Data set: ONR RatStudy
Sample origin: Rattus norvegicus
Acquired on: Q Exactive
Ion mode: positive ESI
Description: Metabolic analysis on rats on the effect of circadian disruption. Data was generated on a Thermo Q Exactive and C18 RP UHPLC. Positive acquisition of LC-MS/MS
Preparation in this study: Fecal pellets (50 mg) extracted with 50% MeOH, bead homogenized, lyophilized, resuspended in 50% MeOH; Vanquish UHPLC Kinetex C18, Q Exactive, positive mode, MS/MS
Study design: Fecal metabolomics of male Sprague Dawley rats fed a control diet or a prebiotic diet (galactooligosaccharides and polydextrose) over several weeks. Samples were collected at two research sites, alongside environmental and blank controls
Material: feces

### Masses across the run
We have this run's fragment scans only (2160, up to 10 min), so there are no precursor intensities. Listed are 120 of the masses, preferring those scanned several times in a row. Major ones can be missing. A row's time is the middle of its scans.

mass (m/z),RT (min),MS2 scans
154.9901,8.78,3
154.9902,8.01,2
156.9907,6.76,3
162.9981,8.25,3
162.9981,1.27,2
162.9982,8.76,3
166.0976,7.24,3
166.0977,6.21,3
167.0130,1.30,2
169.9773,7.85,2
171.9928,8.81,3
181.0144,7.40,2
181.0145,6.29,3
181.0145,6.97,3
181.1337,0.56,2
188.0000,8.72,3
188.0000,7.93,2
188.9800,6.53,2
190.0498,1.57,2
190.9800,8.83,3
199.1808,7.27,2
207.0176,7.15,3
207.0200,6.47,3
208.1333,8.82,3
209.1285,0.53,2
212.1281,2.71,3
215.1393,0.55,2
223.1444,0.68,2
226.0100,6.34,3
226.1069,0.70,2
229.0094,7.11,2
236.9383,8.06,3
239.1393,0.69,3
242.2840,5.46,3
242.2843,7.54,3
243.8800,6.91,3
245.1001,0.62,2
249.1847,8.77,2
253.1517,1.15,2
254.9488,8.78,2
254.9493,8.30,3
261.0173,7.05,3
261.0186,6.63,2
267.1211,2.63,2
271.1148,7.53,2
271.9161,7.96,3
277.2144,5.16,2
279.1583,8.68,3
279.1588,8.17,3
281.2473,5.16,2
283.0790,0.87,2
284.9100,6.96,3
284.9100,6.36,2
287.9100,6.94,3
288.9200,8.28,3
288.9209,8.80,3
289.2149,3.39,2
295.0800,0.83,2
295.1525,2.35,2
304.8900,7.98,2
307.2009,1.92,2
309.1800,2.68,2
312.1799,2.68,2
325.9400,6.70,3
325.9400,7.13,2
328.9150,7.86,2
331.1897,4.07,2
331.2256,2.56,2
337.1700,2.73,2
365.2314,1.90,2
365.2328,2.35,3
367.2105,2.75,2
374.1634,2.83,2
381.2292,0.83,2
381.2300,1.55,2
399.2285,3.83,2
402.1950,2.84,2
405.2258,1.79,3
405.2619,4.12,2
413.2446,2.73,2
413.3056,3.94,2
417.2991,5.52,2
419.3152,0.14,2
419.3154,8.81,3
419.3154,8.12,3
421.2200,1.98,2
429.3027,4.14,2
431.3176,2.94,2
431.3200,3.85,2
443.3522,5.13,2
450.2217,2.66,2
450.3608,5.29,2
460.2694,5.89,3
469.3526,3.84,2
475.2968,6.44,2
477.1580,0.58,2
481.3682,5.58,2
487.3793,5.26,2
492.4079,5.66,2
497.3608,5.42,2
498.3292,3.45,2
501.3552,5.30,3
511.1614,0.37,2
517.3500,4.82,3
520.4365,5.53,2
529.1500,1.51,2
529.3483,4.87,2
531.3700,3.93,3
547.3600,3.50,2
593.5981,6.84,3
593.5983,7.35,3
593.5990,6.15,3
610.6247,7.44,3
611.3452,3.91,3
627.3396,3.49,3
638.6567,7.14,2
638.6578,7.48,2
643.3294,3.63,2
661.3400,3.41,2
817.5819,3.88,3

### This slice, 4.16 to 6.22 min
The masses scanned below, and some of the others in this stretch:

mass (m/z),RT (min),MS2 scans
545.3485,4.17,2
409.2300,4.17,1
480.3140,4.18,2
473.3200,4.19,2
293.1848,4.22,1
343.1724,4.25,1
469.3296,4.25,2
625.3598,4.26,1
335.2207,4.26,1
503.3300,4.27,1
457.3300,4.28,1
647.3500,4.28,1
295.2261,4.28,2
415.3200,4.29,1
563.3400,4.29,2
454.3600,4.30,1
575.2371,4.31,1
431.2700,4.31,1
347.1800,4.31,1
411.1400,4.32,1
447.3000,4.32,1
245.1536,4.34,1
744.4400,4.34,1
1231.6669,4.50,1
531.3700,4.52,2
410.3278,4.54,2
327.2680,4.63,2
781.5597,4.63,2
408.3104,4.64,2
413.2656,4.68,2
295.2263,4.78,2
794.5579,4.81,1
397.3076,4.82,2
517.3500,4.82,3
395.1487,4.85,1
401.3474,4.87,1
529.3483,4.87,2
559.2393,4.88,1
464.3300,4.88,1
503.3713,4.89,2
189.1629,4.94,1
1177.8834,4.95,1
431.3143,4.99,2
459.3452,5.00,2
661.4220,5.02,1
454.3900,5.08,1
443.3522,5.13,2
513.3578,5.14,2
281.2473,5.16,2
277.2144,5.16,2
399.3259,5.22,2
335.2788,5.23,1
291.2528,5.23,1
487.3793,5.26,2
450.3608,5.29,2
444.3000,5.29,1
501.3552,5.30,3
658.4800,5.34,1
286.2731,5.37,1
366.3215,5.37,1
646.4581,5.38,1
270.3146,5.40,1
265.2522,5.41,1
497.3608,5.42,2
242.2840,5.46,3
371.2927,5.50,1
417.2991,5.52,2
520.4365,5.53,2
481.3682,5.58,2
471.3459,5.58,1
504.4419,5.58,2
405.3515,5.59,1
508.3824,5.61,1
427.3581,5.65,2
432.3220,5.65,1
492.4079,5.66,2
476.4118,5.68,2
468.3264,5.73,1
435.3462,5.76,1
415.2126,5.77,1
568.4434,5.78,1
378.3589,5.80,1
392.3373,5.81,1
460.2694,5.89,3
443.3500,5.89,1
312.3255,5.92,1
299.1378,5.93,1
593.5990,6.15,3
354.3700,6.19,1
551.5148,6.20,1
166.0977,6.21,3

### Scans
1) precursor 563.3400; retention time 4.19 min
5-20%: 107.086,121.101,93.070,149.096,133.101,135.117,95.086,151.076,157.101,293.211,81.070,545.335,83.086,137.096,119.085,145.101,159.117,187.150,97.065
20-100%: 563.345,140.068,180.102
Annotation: Fragments with one fitting formula: 159.117 C12H15+, 157.101 C12H13+, 149.096 C10H13O+, 145.101 C11H13+, 135.117 C10H15+, 133.101 C10H13+, 121.101 C9H13+, 119.085 C9H11+, 107.086 C8H11+, 95.086 C7H11+, 93.070 C7H9+, 83.086 C6H11+, 81.070 C6H9+. No confident formula. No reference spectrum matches.

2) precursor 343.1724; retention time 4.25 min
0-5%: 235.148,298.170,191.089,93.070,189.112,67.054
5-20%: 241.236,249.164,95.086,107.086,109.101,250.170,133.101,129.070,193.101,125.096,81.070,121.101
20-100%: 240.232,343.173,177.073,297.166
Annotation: Neutral losses: CH2O2 to 297.166. Fragments with one fitting formula: 133.101 C10H13+, 129.070 C10H9+, 121.101 C9H13+, 109.101 C8H13+, 107.086 C8H11+, 95.086 C7H11+, 81.070 C6H9+. No confident formula. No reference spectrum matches.

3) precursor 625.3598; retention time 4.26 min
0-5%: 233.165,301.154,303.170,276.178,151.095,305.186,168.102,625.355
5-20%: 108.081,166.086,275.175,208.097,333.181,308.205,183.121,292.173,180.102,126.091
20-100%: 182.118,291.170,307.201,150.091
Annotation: Best ion formula, uncertain: C34H49N4O7+. Estimated probability 0.69.
Assigned peaks:
108.081 C7H10N+
126.091 C7H12NO+
150.091 C9H12NO+
166.086 C9H12NO2+
180.102 C10H14NO2+
182.118 C10H16NO2+
208.097 C11H14NO3+
233.165 C14H21N2O+
275.175 C16H23N2O2+
291.170 C16H23N2O3+
301.154 C17H21N2O3+
307.201 C17H27N2O3+
333.181 C18H25N2O4+
625.355 C34H49N4O7+ precursor

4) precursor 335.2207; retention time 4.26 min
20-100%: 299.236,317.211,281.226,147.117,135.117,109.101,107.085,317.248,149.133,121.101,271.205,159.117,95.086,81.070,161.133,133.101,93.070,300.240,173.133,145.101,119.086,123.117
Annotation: Best ion formula, uncertain: C20H31O4+. Estimated probability 0.59.
Assigned peaks:
81.070 C6H9+
93.070 C7H9+
95.086 C7H11+
107.085 C8H11+
109.101 C8H13+
119.086 C9H11+
121.101 C9H13+
123.117 C9H15+
133.101 C10H13+
135.117 C10H15+
145.101 C11H13+
147.117 C11H15+
149.133 C11H17+
159.117 C12H15+
161.133 C12H17+
173.133 C13H17+
271.205 C19H27O+
317.211 C20H29O3+

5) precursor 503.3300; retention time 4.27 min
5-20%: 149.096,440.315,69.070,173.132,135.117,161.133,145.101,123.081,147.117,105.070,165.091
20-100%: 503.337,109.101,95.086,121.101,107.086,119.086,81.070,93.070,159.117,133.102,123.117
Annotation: Fragments with one fitting formula: 173.132 C13H17+, 161.133 C12H17+, 159.117 C12H15+, 147.117 C11H15+, 145.101 C11H13+, 135.117 C10H15+, 133.102 C10H13+, 123.117 C9H15+, 121.101 C9H13+, 119.086 C9H11+, 109.101 C8H13+, 107.086 C8H11+, 105.070 C8H9+, 95.086 C7H11+, 93.070 C7H9+, 81.070 C6H9+, 69.070 C5H9+. Tentative formulas, best first: C29H47N2O3S+ 0.20; C37H43O+ 0.11. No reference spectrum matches.

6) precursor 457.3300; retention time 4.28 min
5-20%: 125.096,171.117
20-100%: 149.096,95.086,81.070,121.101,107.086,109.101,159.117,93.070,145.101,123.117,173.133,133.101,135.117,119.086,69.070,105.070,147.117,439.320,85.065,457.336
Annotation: Ion formula C29H45O4+; adduct and structure open. This ion alone may not settle the call. Estimated probability 0.92.
Assigned peaks:
69.070 C5H9+
81.070 C6H9+
85.065 C5H9O+
93.070 C7H9+
95.086 C7H11+
105.070 C8H9+
107.086 C8H11+
109.101 C8H13+
119.086 C9H11+
121.101 C9H13+
123.117 C9H15+
125.096 C8H13O+
133.101 C10H13+
135.117 C10H15+
145.101 C11H13+
147.117 C11H15+
149.096 C10H13O+
159.117 C12H15+
171.117 C13H15+
173.133 C13H17+
439.320 C29H43O3+
457.336 C29H45O4+ precursor

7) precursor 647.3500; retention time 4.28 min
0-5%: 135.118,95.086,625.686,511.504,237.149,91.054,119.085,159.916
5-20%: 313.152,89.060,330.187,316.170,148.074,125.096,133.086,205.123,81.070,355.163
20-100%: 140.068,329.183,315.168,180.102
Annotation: Fragments with one fitting formula: 125.096 C8H13O+, 89.060 C4H9O2+, 81.070 C6H9+. No confident formula. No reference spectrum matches.

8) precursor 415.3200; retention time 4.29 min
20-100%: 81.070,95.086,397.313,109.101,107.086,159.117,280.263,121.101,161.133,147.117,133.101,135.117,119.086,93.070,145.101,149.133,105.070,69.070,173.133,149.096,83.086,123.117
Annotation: Fragments with one fitting formula: 173.133 C13H17+, 161.133 C12H17+, 159.117 C12H15+, 149.133 C11H17+, 149.096 C10H13O+, 147.117 C11H15+, 145.101 C11H13+, 135.117 C10H15+, 133.101 C10H13+, 123.117 C9H15+, 121.101 C9H13+, 119.086 C9H11+, 109.101 C8H13+, 107.086 C8H11+, 105.070 C8H9+, 95.086 C7H11+, 93.070 C7H9+, 83.086 C6H11+, 81.070 C6H9+, 69.070 C5H9+. No confident formula. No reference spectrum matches.

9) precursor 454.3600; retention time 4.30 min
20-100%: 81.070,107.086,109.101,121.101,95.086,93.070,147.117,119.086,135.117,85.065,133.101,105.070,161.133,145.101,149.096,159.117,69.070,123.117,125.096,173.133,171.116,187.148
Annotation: Fragments with one fitting formula: 173.133 C13H17+, 171.116 C13H15+, 161.133 C12H17+, 159.117 C12H15+, 147.117 C11H15+, 145.101 C11H13+, 135.117 C10H15+, 133.101 C10H13+, 123.117 C9H15+, 121.101 C9H13+, 119.086 C9H11+, 109.101 C8H13+, 107.086 C8H11+, 105.070 C8H9+, 95.086 C7H11+, 93.070 C7H9+, 81.070 C6H9+, 69.070 C5H9+. No confident formula. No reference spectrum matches.

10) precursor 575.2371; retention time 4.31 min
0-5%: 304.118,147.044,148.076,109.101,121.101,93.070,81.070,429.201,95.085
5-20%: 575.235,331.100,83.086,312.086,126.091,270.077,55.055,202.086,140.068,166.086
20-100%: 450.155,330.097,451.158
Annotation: Fragments with one fitting formula: 83.086 C6H11+, 55.055 C4H7+. No confident formula. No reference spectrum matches.

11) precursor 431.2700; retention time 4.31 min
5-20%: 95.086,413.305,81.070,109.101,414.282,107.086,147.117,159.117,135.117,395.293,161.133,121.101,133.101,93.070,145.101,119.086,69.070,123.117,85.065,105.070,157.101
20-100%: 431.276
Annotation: Neutral losses: HCl to 395.293. Fragments with one fitting formula: 161.133 C12H17+, 159.117 C12H15+, 157.101 C12H13+, 147.117 C11H15+, 145.101 C11H13+, 135.117 C10H15+, 133.101 C10H13+, 123.117 C9H15+, 121.101 C9H13+, 119.086 C9H11+, 109.101 C8H13+, 107.086 C8H11+, 105.070 C8H9+, 95.086 C7H11+, 93.070 C7H9+, 81.070 C6H9+, 69.070 C5H9+. No confident formula. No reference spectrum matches.

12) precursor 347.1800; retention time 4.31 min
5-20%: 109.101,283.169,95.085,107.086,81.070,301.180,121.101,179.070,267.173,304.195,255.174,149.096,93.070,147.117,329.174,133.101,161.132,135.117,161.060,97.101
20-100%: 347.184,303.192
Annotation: Fragments with one fitting formula: 161.132 C12H17+, 147.117 C11H15+, 135.117 C10H15+, 133.101 C10H13+, 121.101 C9H13+, 109.101 C8H13+, 107.086 C8H11+, 97.101 C7H13+, 95.085 C7H11+, 93.070 C7H9+, 81.070 C6H9+. No confident formula. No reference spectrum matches.

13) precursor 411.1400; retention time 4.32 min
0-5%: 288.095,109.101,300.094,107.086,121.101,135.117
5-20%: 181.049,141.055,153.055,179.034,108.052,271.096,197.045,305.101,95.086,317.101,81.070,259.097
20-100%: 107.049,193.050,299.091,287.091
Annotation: Likely formula C23H22O7 ([M+H]+, ion C23H23O7+). Estimated probability 0.98. Likely class: Diarylheptanoids.
Assigned peaks:
81.070 C6H9+
95.086 C7H11+
107.049 C7H7O+
107.086 C8H11+
109.101 C8H13+
141.055 C7H9O3+
153.055 C8H9O3+
179.034 C9H7O4+
181.049 C9H9O4+
193.050 C10H9O4+
197.045 C9H9O5+
259.097 C15H15O4+
271.096 C16H15O4+
287.091 C16H15O5+
299.091 C17H15O5+
305.101 C16H17O6+
317.101 C17H17O6+
Ranked candidates for C23H22O7 [M+H]+:
15% COc1cc(O)c(Cc2ccccc2O)c(O)c1C(=O)C(O)Cc1ccc(O)cc1 (in silico)
85% something else

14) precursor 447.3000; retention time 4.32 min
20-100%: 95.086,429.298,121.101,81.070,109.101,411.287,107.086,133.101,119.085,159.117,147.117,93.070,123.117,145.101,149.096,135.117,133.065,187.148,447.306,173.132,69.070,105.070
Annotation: Fragments with one fitting formula: 173.132 C13H17+, 159.117 C12H15+, 147.117 C11H15+, 145.101 C11H13+, 135.117 C10H15+, 133.101 C10H13+, 123.117 C9H15+, 121.101 C9H13+, 119.085 C9H11+, 109.101 C8H13+, 107.086 C8H11+, 105.070 C8H9+, 95.086 C7H11+, 93.070 C7H9+, 81.070 C6H9+, 69.070 C5H9+. No confident formula. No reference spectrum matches.

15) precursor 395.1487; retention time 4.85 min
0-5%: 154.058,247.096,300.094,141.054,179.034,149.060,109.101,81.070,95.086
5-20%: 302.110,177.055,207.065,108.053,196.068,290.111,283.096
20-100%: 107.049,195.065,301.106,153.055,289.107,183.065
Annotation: Likely formula C23H22O6 ([M+H]+, ion C23H23O6+). Estimated probability 1.00. Likely class: Diarylheptanoids.
Assigned peaks:
107.049 C7H7O+
153.055 C8H9O3+
177.055 C10H9O3+
183.065 C9H11O4+
195.065 C10H11O4+
207.065 C11H11O4+
283.096 C17H15O4+
289.107 C16H17O5+
301.106 C17H17O5+
Ranked candidates for C23H22O6 [M+H]+:
47% COc1cc(O)c(Cc2ccccc2O)c(O)c1C(=O)CCc1ccc(O)cc1
53% something else

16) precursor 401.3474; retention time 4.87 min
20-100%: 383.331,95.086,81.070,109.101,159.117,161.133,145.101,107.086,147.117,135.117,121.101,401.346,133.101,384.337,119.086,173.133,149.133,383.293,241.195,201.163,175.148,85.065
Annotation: Fragments with one fitting formula: 173.133 C13H17+, 161.133 C12H17+, 159.117 C12H15+, 149.133 C11H17+, 147.117 C11H15+, 145.101 C11H13+, 135.117 C10H15+, 133.101 C10H13+, 121.101 C9H13+, 119.086 C9H11+, 109.101 C8H13+, 107.086 C8H11+, 95.086 C7H11+, 81.070 C6H9+. No confident formula. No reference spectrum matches.

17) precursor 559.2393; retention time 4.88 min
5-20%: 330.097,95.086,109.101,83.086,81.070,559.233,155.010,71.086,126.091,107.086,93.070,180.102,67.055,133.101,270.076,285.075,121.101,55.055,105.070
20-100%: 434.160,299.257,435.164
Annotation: Fragments with one fitting formula: 133.101 C10H13+, 121.101 C9H13+, 109.101 C8H13+, 107.086 C8H11+, 105.070 C8H9+, 95.086 C7H11+, 93.070 C7H9+, 83.086 C6H11+, 81.070 C6H9+, 71.086 C5H11+, 67.055 C5H7+, 55.055 C4H7+. No confident formula. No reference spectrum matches.

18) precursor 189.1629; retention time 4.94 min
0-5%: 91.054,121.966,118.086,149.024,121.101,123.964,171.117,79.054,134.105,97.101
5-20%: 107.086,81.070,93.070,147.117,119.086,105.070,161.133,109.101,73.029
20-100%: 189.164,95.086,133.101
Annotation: Ion formula C14H21+; adduct and structure open. Estimated probability 1.00.
Assigned peaks:
79.054 C6H7+
81.070 C6H9+
91.054 C7H7+
93.070 C7H9+
95.086 C7H11+
97.101 C7H13+
105.070 C8H9+
107.086 C8H11+
109.101 C8H13+
119.086 C9H11+
121.101 C9H13+
133.101 C10H13+
147.117 C11H15+
161.133 C12H17+
189.164 C14H21+ precursor

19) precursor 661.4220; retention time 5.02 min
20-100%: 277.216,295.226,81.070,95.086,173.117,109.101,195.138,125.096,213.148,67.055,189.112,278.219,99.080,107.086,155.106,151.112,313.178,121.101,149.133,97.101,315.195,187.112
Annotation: Fragments with one fitting formula: 149.133 C11H17+, 121.101 C9H13+, 109.101 C8H13+, 107.086 C8H11+, 97.101 C7H13+, 95.086 C7H11+, 81.070 C6H9+, 67.055 C5H7+. No confident formula. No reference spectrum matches.

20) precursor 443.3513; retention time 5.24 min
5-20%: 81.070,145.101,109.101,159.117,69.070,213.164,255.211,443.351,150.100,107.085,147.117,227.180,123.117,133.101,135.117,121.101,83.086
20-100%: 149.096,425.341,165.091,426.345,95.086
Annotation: Level 3: related to the [M+H-H2O]+ ion of 7alpha-Hydroxycholesterol, CC(C)CCCC(C)C1CCC2C3C(O)C=C4CC(O)CCC4(C)C3CCC12C, with +C2H2O2 (+58.0055 Da). Ion formula C29H47O3+. The formula is firmer than the structure.
Assigned peaks:
69.070 C5H9+
81.070 C6H9+
83.086 C6H11+
95.086 C7H11+
107.085 C8H11+
109.101 C8H13+
121.101 C9H13+
123.117 C9H15+
133.101 C10H13+
135.117 C10H15+
145.101 C11H13+
147.117 C11H15+
159.117 C12H15+
165.091 C10H13O2+
213.164 C16H21+
227.180 C17H23+
255.211 C19H27+
425.341 C29H45O2+
443.351 C29H47O3+ precursor

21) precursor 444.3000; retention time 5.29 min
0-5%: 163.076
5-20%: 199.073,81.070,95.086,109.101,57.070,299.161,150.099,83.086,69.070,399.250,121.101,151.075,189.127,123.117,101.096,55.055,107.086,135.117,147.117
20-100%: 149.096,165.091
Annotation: Fragments with one fitting formula: 147.117 C11H15+, 135.117 C10H15+, 123.117 C9H15+, 121.101 C9H13+, 109.101 C8H13+, 107.086 C8H11+, 95.086 C7H11+, 83.086 C6H11+, 81.070 C6H9+, 69.070 C5H9+, 57.070 C4H9+, 55.055 C4H7+. No confident formula. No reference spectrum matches.

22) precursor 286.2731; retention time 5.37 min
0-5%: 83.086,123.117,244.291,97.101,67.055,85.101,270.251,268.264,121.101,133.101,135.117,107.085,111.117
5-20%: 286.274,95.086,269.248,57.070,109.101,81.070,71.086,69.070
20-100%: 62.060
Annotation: [M+H]+ of NAE 15:0, C17H35NO2 (rule-based lipid annotation).
Assigned peaks:
57.070 C4H9+
62.060 C2H8NO+
69.070 C5H9+
71.086 C5H11+
81.070 C6H9+
83.086 C6H11+
95.086 C7H11+
109.101 C8H13+
123.117 C9H15+
269.248 C17H33O2+
286.274 C17H36NO2+ precursor

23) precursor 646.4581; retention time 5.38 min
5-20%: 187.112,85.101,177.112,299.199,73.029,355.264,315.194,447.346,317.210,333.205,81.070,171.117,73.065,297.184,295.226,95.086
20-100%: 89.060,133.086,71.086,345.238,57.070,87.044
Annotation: Fragments with one fitting formula: 171.117 C13H15+, 95.086 C7H11+, 89.060 C4H9O2+, 87.044 C4H7O2+, 85.101 C6H13+, 81.070 C6H9+, 73.065 C4H9O+, 73.029 C3H5O2+, 71.086 C5H11+, 57.070 C4H9+. Often a marker: 89.060 (polyethylene glycol unit); isomers are possible. No confident formula. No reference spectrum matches.

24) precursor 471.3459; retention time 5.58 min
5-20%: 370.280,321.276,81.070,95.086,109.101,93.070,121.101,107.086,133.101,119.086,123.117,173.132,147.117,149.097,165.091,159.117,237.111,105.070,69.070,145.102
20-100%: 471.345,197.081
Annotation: Best ion formula, uncertain: C30H47O4+. Estimated probability 0.85. Likely class: Prenol lipids.
Assigned peaks:
69.070 C5H9+
81.070 C6H9+
93.070 C7H9+
95.086 C7H11+
105.070 C8H9+
107.086 C8H11+
109.101 C8H13+
119.086 C9H11+
121.101 C9H13+
123.117 C9H15+
133.101 C10H13+
145.102 C11H13+
147.117 C11H15+
149.097 C10H13O+
159.117 C12H15+
165.091 C10H13O2+
173.132 C13H17+
197.081 C10H13O4+
237.111 C13H17O4+
471.345 C30H47O4+ precursor

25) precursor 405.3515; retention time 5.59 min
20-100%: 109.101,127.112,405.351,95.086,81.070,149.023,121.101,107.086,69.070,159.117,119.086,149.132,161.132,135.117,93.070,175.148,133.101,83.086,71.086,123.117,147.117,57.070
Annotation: Ion formula C30H45+; adduct and structure open. Estimated probability 0.98.
Assigned peaks:
57.070 C4H9+
69.070 C5H9+
71.086 C5H11+
81.070 C6H9+
83.086 C6H11+
93.070 C7H9+
95.086 C7H11+
107.086 C8H11+
109.101 C8H13+
119.086 C9H11+
121.101 C9H13+
123.117 C9H15+
133.101 C10H13+
135.117 C10H15+
147.117 C11H15+
149.132 C11H17+
159.117 C12H15+
161.132 C12H17+
175.148 C13H19+
405.351 C30H45+ precursor
Ranked candidates for C30H48O2 [M+H-2H2O]+:
11% Ganodermadiol, CC(=CCCC(C)C1CCC2(C)C3=CCC4C(C)(CCC(O)C4(C)C)C3=CCC12C)CO
89% something else

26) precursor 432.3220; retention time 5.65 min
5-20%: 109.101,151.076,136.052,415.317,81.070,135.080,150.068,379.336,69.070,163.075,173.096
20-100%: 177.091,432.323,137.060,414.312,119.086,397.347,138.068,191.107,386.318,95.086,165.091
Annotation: Best formula C25H41N3O3 as [M+H]+; not identified further.
Assigned peaks:
69.070 C5H9+
81.070 C6H9+
95.086 C7H11+
109.101 C8H13+
119.086 C9H11+
135.080 C9H11O+
136.052 C8H8O2+•
137.060 C8H9O2+
138.068 C8H10O2+•
150.068 C9H10O2+•
151.076 C9H11O2+
163.075 C10H11O2+
165.091 C10H13O2+
173.096 C12H13O+
177.091 C11H13O2+
191.107 C12H15O2+
386.318 C24H40N3O+
414.312 C25H40N3O2+
432.323 C25H42N3O3+ precursor

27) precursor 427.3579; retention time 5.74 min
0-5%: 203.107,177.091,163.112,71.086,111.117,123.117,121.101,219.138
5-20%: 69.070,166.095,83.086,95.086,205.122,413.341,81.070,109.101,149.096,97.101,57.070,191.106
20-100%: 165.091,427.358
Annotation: Ion formula C29H47O2+; adduct and structure open. Estimated probability 0.99. Likely class: Prenol lipids.
Assigned peaks:
57.070 C4H9+
69.070 C5H9+
71.086 C5H11+
81.070 C6H9+
83.086 C6H11+
95.086 C7H11+
97.101 C7H13+
109.101 C8H13+
149.096 C10H13O+
163.112 C11H15O+
165.091 C10H13O2+
177.091 C11H13O2+
191.106 C12H15O2+
203.107 C13H15O2+
205.122 C13H17O2+
413.341 C28H45O2+
427.358 C29H47O2+ precursor

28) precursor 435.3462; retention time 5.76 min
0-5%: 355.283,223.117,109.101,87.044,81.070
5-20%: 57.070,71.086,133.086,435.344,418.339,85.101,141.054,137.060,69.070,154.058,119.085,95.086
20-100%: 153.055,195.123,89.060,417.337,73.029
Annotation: Ion formula C27H47O4+; adduct and structure open. Estimated probability 0.98.
Assigned peaks:
57.070 C4H9+
69.070 C5H9+
71.086 C5H11+
73.029 C3H5O2+
85.101 C6H13+
87.044 C4H7O2+
95.086 C7H11+
109.101 C8H13+
119.085 C9H11+
137.060 C8H9O2+
141.054 C7H9O3+
153.055 C8H9O3+
355.283 C21H39O4+
417.337 C27H45O3+
435.344 C27H47O4+ precursor

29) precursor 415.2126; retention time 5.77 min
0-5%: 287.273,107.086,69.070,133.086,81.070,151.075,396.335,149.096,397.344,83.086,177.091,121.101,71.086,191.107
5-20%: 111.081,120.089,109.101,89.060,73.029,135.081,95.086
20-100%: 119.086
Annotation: [M+H]+ of C24H30O6; a weak lead is Austinoneol, C=C1C2(C)CC3=C(C)C4(C=CC(=O)OC4(C)C)CCC3(C)C1(C(=O)OC)C(=O)C2O or something close to it. Estimated probability 0.58.
Assigned peaks:
69.070 C5H9+
73.029 C3H5O2+
95.086 C7H11+
107.086 C8H11+
109.101 C8H13+
111.081 C7H11O+
119.086 C9H11+
135.081 C9H11O+
Ranked candidates for C24H30O6 [M+H]+:
45% Austinoneol, C=C1C2(C)CC3=C(C)C4(C=CC(=O)OC4(C)C)CCC3(C)C1(C(=O)OC)C(=O)C2O
9% Dimethyldibenzylidene sorbitol, Cc1ccc(C2OC3COC(c4ccc(C)c(C)c4)OC3C(C(O)CO)O2)cc1C
46% something else

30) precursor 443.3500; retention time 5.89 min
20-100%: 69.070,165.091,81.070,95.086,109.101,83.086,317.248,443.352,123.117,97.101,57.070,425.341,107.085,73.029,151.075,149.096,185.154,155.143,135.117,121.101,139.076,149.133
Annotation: Ion formula C29H47O3+; adduct and structure open. Estimated probability 1.00.
Assigned peaks:
57.070 C4H9+
69.070 C5H9+
73.029 C3H5O2+
81.070 C6H9+
83.086 C6H11+
95.086 C7H11+
97.101 C7H13+
107.085 C8H11+
109.101 C8H13+
121.101 C9H13+
123.117 C9H15+
135.117 C10H15+
139.076 C8H11O2+
149.096 C10H13O+
149.133 C11H17+
151.075 C9H11O2+
155.143 C10H19O+
165.091 C10H13O2+
185.154 C11H21O2+
317.248 C21H33O2+
425.341 C29H45O2+
443.352 C29H47O3+ precursor

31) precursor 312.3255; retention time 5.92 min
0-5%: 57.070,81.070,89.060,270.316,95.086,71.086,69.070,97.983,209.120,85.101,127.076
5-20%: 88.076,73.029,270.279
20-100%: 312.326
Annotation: Likely formula C20H41NO ([M+H]+, ion C20H42NO+). Estimated probability 0.94.
Assigned peaks:
57.070 C4H9+
69.070 C5H9+
71.086 C5H11+
81.070 C6H9+
85.101 C6H13+
88.076 C4H10NO+
95.086 C7H11+
270.279 C17H36NO+
270.316 C18H40N+
312.326 C20H42NO+ precursor
Ranked candidates for C20H41NO [M+H]+:
35% N-hexadecylbutanamide, CCCCCCCCCCCCCCCCNC(=O)CCC
4% N-hexadecyl-2-methylpropanamide, CCCCCCCCCCCCCCCCNC(=O)C(C)C
61% something else

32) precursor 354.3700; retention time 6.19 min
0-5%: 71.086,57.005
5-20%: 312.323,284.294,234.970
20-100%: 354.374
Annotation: Neutral losses: C3H6 to 312.323. Fragments with one fitting formula: 71.086 C5H11+. No confident formula. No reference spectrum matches.

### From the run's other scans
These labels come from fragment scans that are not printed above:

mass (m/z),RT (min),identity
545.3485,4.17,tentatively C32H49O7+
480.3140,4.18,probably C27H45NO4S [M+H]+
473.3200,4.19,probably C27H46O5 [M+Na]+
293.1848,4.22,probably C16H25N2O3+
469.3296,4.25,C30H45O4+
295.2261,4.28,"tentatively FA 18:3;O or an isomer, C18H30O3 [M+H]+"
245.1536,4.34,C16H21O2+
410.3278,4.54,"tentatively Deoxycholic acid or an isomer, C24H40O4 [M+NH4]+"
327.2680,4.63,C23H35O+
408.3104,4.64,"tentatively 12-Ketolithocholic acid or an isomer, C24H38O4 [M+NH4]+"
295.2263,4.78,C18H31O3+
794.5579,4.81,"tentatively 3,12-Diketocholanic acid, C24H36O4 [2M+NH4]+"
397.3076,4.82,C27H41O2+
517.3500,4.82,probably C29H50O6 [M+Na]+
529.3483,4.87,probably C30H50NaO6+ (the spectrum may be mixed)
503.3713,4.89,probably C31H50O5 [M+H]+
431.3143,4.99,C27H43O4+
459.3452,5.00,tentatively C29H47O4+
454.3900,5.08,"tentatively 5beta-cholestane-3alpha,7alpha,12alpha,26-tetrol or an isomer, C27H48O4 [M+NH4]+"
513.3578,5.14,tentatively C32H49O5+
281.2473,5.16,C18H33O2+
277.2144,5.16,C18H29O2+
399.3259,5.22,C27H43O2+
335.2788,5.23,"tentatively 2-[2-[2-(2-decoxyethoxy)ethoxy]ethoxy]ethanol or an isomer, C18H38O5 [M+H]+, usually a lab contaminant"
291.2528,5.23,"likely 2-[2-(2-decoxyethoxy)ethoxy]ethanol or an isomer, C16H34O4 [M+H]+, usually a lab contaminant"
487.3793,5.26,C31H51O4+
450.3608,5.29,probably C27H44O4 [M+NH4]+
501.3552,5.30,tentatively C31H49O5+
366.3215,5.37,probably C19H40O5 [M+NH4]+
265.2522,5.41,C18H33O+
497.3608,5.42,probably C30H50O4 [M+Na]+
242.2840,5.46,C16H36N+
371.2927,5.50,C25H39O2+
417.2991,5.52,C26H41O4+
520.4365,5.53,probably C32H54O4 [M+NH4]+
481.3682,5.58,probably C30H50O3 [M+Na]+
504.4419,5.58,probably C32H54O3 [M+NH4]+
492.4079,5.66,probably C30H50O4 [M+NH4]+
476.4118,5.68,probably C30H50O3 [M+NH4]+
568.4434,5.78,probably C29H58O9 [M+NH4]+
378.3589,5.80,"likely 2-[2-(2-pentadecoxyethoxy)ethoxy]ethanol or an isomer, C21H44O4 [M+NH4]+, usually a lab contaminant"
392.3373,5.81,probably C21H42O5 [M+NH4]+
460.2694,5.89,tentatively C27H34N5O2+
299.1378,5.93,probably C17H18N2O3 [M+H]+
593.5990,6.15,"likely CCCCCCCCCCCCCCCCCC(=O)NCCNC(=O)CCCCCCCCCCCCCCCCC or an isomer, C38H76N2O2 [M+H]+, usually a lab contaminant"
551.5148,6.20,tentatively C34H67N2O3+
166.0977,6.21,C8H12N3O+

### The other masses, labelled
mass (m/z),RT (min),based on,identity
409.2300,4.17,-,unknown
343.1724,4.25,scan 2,unknown
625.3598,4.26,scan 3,tentatively C34H49N4O7+
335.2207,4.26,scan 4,tentatively C20H31O4+
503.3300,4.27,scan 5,unknown
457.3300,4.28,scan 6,probably C29H45O4+
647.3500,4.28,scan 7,unknown
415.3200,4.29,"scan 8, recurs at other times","unknown (perhaps background, or a peak's tail)"
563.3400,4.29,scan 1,unknown
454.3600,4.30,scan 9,unknown
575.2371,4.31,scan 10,unknown
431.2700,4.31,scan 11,unknown
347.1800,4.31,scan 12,unknown
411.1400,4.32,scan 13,probably C23H22O7 [M+H]+
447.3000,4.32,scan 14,unknown
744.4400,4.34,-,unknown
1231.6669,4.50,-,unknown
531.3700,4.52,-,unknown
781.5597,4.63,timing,probably [2M+H]+ of the molecule that gives 408.3104 (tentatively 12-Ketolithocholic acid or an isomer)
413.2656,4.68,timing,probably [M+Na]+ of the molecule that gives 408.3104 (tentatively 12-Ketolithocholic acid or an isomer)
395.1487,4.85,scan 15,probably C23H22O6 [M+H]+
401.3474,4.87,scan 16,unknown
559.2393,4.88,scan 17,unknown
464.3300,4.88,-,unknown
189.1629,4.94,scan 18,C14H21+
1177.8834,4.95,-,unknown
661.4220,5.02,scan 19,unknown
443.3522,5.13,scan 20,C29H47O3+
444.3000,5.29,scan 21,unknown
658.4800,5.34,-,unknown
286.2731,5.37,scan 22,"NAE 15:0, C17H35NO2 [M+H]+"
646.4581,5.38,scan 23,unknown
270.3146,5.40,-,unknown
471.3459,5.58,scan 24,tentatively C30H47O4+
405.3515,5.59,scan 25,C30H45+
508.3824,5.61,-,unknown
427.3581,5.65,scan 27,C29H47O2+
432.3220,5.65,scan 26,probably C25H41N3O3 [M+H]+
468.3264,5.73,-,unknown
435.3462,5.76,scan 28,C27H47O4+
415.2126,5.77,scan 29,"tentatively Austinoneol or an isomer, C24H30O6 [M+H]+"
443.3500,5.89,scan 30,C29H47O3+
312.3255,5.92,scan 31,probably C20H41NO [M+H]+
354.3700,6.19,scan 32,unknown

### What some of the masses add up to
- At 4.64 min, 3 masses probably come from one molecule, tentatively 12-Ketolithocholic acid or an isomer (C24H38O4): 408.3104 [M+NH4]+, 413.2656 [M+Na]+ and 781.5597 [2M+H]+.